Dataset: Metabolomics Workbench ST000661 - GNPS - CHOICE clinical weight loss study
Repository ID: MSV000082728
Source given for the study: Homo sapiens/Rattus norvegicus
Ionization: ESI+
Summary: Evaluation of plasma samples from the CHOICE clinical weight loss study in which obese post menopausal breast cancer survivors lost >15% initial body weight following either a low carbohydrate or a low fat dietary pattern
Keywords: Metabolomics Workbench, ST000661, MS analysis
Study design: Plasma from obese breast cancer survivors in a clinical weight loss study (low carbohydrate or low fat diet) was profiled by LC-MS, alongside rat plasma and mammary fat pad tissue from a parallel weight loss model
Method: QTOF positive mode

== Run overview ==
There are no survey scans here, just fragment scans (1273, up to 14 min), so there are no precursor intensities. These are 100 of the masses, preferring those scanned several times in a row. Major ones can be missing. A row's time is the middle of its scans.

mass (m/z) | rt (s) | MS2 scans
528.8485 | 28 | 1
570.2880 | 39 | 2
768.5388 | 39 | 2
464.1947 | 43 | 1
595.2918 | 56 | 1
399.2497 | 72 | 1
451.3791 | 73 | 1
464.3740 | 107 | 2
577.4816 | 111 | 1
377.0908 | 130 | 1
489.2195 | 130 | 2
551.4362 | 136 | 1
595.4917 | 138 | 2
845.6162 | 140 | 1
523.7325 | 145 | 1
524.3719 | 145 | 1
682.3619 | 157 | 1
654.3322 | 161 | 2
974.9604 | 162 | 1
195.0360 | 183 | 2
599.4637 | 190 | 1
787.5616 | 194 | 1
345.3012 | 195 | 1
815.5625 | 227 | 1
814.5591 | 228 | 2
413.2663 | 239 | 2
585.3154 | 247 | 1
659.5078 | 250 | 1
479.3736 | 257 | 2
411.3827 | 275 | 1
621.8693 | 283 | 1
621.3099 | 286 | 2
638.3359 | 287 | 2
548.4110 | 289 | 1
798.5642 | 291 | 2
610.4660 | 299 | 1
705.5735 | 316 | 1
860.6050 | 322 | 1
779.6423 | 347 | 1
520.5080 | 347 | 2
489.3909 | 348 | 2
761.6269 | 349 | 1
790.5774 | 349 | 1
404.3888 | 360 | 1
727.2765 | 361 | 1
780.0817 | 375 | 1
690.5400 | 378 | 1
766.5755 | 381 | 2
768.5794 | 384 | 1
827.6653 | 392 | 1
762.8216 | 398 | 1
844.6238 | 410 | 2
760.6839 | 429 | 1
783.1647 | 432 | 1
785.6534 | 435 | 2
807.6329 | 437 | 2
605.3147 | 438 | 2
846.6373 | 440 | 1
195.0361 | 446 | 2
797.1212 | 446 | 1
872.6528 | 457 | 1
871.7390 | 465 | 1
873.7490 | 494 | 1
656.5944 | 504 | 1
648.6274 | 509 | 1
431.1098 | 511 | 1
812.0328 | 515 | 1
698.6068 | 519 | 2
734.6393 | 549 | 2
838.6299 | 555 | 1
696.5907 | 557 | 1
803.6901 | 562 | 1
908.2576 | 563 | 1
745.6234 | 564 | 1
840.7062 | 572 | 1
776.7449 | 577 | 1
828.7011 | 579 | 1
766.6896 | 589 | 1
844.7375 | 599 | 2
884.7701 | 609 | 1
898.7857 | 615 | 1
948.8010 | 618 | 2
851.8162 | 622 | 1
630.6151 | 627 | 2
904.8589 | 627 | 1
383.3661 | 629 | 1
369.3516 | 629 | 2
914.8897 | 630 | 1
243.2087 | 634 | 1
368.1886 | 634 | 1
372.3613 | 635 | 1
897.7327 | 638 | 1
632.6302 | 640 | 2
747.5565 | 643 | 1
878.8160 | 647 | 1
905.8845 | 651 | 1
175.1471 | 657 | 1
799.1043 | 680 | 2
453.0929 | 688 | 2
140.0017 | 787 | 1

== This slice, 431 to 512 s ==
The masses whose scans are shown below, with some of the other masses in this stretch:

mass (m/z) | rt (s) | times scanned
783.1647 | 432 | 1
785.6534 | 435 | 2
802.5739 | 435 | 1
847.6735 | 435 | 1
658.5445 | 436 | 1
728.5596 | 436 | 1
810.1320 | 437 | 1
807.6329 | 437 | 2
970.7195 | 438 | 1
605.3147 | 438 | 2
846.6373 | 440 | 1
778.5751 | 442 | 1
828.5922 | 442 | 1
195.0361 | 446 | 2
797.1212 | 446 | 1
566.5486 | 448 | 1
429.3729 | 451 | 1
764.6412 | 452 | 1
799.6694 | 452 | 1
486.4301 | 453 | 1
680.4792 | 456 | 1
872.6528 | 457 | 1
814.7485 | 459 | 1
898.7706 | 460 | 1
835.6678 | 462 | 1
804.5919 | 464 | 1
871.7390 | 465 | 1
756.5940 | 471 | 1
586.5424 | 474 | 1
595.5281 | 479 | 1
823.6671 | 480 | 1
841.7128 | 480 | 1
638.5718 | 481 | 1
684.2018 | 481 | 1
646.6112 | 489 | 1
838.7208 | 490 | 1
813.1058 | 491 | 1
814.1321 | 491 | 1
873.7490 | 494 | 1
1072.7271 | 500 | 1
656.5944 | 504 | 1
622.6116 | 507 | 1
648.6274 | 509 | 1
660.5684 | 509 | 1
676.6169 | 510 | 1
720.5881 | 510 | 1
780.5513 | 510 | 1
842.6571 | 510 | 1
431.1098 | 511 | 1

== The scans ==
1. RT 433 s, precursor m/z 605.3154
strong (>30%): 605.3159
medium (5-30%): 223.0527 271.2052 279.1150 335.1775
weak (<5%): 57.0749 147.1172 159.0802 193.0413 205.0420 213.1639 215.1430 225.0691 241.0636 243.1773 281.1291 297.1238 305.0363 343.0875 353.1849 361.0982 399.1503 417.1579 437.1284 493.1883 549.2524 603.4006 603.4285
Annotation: Formula C33H50O6P2, ion [M+H]+. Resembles Bis (2,4-di-tert-butylphenyl) pentaerythritol diphosphite (CC(C)(C)c1ccc(OP2OCC3(COP(Oc4ccc(C(C)(C)C)cc4C(C)(C)C)OC3)CO2)c(C(C)(C)C)c1) but not peak for peak; possibly an isomer.
Peaks:
- 159.0802 C11H11O+
- 213.1639 C16H21+
- 215.1430 C15H19O+
- 223.0527 C11H12O3P+
- 271.2052 C19H27O+
- 279.1150 C15H20O3P+
- 335.1775 C19H28O3P+
- 605.3159 C33H51O6P2+ precursor

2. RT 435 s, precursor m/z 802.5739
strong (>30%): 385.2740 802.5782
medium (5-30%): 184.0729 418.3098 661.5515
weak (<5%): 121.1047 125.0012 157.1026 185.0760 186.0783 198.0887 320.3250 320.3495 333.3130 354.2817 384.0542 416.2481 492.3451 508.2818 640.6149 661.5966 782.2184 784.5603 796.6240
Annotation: Composition C47H81NO7P+; not identified further. Likely class: Glycerophospholipids.
Peaks:
- 184.0729 C5H15NO4P+
- 198.0887 C6H17NO4P+
- 385.2740 C25H37O3+
- 508.2818 C27H43NO6P+
- 802.5782 C47H81NO7P+ precursor

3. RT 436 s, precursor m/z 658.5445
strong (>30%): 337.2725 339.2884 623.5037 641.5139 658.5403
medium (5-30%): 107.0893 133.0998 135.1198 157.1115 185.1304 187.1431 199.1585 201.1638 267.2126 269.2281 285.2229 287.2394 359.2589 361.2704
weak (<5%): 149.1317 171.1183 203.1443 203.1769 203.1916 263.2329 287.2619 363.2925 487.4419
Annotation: Tentative composition C41H72NO5+.
Peaks:
- 149.1317 C11H17+
- 201.1638 C15H21+
- 285.2229 C20H29O+
- 337.2725 C21H37O3+
- 339.2884 C21H39O3+
- 359.2589 C23H35O3+
- 623.5037 C41H67O4+ loss of H2O + NH3
- 641.5139 C41H69O5+ loss of NH3
- 658.5403 C41H72NO5+ precursor

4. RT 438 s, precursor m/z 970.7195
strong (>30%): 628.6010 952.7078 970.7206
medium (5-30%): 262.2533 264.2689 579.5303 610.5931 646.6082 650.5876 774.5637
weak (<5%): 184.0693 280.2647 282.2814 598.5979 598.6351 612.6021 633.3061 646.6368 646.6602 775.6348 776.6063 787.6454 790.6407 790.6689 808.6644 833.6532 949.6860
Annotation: Ion C54H100NO13+, likely [M+H]+ of C54H99NO13; structure open. Likely class: Sphingolipids.
Peaks:
- 262.2533 C18H32N+
- 264.2689 C18H34N+
- 610.5931 C42H76NO+
- 776.6063 C46H82NO8+
- 952.7078 C54H98NO12+ loss of H2O
- 970.7206 C54H100NO13+ precursor

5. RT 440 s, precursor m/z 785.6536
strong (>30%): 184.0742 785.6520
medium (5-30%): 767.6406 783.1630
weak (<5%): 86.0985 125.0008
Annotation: [M+H]+ of SM 40:2;O2, C45H89N2O6P (rule-based lipid annotation).
Peaks:
- 125.0008 C2H6O4P+
- 184.0742 C5H15NO4P+
- 767.6406 C45H88N2O5P+ loss of H2O
- 785.6520 C45H90N2O6P+ precursor

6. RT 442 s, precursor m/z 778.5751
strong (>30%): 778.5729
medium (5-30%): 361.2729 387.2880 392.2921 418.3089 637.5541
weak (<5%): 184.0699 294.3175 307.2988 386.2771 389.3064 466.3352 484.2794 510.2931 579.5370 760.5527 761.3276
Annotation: Composition C45H81NO7P+; not identified further. Likely class: Glycerophospholipids.
Peaks:
- 361.2729 C23H37O3+
- 387.2880 C25H39O3+
- 389.3064 C25H41O3+
- 392.2921 C20H43NO4P+
- 579.5370 C37H71O4+
- 778.5729 C45H81NO7P+ precursor

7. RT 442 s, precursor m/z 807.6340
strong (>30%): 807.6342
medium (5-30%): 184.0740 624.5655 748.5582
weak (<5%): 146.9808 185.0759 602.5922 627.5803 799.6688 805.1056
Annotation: Elutes with scan 5, and the two masses fit one molecule, C45H89N2O6P, as [M+H]+ there and [M+Na]+ here. Lipid SM 40:2;O2 (C45H89N2O6P, [M+Na]+); chains and positions are not fixed.
Peaks:
- 748.5582 C42H80NNaO6P+ loss of C3H9N
- 807.6342 C45H89N2NaO6P+ precursor

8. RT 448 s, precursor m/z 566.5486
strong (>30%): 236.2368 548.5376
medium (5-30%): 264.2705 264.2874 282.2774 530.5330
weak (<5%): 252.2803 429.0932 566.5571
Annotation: Ion C36H72NO3+, likely [M+H]+ of C36H71NO3; structure open. Likely class: Sphingolipids.
Peaks:
- 236.2368 C16H30N+
- 548.5376 C36H70NO2+ loss of H2O
- 566.5571 C36H72NO3+ precursor

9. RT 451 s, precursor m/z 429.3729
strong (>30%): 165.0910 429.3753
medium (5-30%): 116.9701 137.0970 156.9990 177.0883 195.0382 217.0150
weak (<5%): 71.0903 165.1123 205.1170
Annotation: Composition C29H49O2+; not identified further.
Peaks:
- 137.0970 C9H13O+
- 165.0910 C10H13O2+
- 429.3753 C29H49O2+ precursor

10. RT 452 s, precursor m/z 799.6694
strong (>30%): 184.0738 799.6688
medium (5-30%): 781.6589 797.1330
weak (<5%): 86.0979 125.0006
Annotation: Level 3: SM 41:2;O2 | C46H91N2O6P | [M+H]+.
Peaks:
- 125.0006 C2H6O4P+
- 184.0738 C5H15NO4P+
- 781.6589 C46H90N2O5P+ loss of H2O
- 799.6688 C46H92N2O6P+ precursor

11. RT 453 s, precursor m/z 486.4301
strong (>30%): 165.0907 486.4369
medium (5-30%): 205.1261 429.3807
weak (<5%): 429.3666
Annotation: Composition C32H56NO2+; not identified further.
Peaks:
- 165.0907 C10H13O2+

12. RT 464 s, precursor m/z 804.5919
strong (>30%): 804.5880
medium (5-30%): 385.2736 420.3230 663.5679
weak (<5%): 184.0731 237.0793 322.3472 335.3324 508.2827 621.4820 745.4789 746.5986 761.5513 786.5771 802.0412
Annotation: Composition C47H83NO7P+; not identified further. Likely class: Glycerophospholipids.
Peaks:
- 184.0731 C5H15NO4P+
- 420.3230 C22H47NO4P+
- 508.2827 C27H43NO6P+
- 786.5771 C47H81NO6P+ loss of H2O
- 804.5880 C47H83NO7P+ precursor

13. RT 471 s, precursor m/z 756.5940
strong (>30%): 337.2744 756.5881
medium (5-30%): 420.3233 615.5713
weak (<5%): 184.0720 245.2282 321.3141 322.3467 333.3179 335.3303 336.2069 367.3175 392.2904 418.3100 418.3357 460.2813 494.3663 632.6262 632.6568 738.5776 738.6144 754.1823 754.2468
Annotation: Ion C43H83NO7P+, likely [M+H]+ of C43H82NO7P; structure open. Likely class: Glycerophospholipids.
Peaks:
- 335.3303 C23H43O+
- 337.2744 C21H37O3+
- 420.3233 C22H47NO4P+
- 460.2813 C23H43NO6P+
- 615.5713 C41H75O3+
- 738.5776 C43H81NO6P+ loss of H2O
- 756.5881 C43H83NO7P+ precursor

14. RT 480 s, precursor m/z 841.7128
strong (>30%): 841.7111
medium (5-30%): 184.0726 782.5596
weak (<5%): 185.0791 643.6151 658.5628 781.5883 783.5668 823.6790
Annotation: [M+H]+ of SM 44:2;O2, C49H97N2O6P (rule-based lipid annotation). Sum composition; the individual chains are not resolved.
Peaks:
- 184.0726 C5H15NO4P+
- 841.7111 C49H98N2O6P+ precursor

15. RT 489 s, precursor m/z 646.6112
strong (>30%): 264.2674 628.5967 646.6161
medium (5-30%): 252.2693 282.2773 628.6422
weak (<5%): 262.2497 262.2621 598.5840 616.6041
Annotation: Fragments are those of a ceramide. Mass fits Cer 18:1;O2/24:2, C42H79NO3, as [M+H]+. Double-bond positions are not determined.
Peaks:
- 252.2693 C17H34N+
- 264.2674 C18H34N+
- 646.6161 C42H80NO3+ precursor

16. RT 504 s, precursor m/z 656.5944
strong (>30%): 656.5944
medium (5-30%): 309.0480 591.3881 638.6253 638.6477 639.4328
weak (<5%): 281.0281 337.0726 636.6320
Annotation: Composition C41H79NNaO3+; not identified further. This ion alone may not settle the call.

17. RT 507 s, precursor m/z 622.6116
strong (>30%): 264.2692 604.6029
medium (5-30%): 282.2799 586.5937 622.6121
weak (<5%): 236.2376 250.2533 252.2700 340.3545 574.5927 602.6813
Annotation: ceramide; Cer 18:1;O2/22:0; C40H79NO3; [M+H]+. Double-bond positions are not determined.
Peaks:
- 252.2700 C17H34N+
- 264.2692 C18H34N+
- 282.2799 C18H36NO+
- 586.5937 C40H76NO+ loss of 2 H2O
- 604.6029 C40H78NO2+ loss of H2O
- 622.6121 C40H80NO3+ precursor

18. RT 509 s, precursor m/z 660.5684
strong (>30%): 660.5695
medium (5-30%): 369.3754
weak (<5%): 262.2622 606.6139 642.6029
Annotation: Comes out with scan 17, and the two masses fit one molecule, C40H79NO3, as [M+H]+ there and [M+K]+ here. So this ion is probably C40H79KNO3+.

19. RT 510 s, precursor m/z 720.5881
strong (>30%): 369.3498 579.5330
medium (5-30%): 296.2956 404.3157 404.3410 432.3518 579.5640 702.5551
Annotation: Tentative composition C45H79NNaO4+. This ion alone may not settle the call.
Peaks:
- 296.2956 C19H38NO+

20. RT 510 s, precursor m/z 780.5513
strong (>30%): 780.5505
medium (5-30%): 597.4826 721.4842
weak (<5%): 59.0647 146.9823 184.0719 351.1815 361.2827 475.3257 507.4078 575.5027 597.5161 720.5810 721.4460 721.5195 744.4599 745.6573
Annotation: Ion C44H79NO8P+, likely [M+H]+ of C44H78NO8P; structure open. Likely class: Glycerophospholipids.
Peaks:
- 575.5027 C37H67O4+
- 721.4842 C41H70O8P+ loss of C3H9N
- 721.5195 C42H74O7P+ loss of C2H5NO
- 780.5505 C44H79NO8P+ precursor

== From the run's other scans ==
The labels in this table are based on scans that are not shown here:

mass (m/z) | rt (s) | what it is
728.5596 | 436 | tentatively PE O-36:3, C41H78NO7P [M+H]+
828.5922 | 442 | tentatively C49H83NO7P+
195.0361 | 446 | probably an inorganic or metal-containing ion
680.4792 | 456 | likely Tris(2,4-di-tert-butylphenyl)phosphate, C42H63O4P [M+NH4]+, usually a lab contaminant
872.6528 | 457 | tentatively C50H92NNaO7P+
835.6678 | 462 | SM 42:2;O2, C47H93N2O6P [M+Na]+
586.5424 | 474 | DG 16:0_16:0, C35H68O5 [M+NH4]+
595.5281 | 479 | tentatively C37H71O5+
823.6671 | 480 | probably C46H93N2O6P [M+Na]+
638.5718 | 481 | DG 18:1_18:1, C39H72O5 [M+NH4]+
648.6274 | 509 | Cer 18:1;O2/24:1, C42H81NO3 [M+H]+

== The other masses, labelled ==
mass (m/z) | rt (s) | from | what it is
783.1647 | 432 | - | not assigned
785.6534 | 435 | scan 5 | SM 40:2;O2, C45H89N2O6P [M+H]+
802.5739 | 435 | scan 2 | C47H81NO7P+
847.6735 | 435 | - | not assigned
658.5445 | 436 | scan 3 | tentatively C41H72NO5+
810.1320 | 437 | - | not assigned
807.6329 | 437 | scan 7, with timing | probably [M+Na]+ of the molecule that gives 785.6534 (SM 40:2;O2)
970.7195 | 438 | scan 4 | probably C54H99NO13 [M+H]+
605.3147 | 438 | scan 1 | tentatively Bis (2,4-di-tert-butylphenyl) pentaerythritol diphosphite or an isomer, C33H50O6P2 [M+H]+, usually a lab contaminant
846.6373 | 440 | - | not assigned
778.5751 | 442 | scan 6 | C45H81NO7P+
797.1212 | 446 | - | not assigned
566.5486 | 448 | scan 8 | probably C36H71NO3 [M+H]+
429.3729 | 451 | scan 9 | C29H49O2+
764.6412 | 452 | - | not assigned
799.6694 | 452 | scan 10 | SM 41:2;O2, C46H91N2O6P [M+H]+
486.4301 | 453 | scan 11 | C32H56NO2+
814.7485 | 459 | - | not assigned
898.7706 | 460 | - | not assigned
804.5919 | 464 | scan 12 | C47H83NO7P+
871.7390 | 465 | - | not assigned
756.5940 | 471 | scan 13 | probably C43H82NO7P [M+H]+
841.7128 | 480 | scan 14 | SM 44:2;O2, C49H97N2O6P [M+H]+
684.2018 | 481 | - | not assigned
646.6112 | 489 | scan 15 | Cer 18:1;O2/24:2, C42H79NO3 [M+H]+
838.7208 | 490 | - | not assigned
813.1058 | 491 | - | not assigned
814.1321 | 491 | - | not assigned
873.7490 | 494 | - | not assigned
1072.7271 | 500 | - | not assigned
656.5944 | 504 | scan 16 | probably C41H79NNaO3+
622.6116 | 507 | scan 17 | Cer 18:1;O2/22:0, C40H79NO3 [M+H]+
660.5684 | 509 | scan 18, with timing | probably [M+K]+ of the molecule that gives 622.6116 (Cer 18:1;O2/22:0)
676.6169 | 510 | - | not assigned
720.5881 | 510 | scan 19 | tentatively C45H79NNaO4+
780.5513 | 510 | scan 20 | probably C44H78NO8P [M+H]+
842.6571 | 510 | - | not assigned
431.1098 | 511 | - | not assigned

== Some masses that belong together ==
- At 435 s, 2 masses probably come from one molecule, SM 40:2;O2 (C45H89N2O6P): 785.6534 [M+H]+ and 807.6329 [M+Na]+.
- At 507 s, 2 masses probably come from one molecule, Cer 18:1;O2/22:0 (C40H79NO3): 622.6116 [M+H]+ and 660.5684 [M+K]+.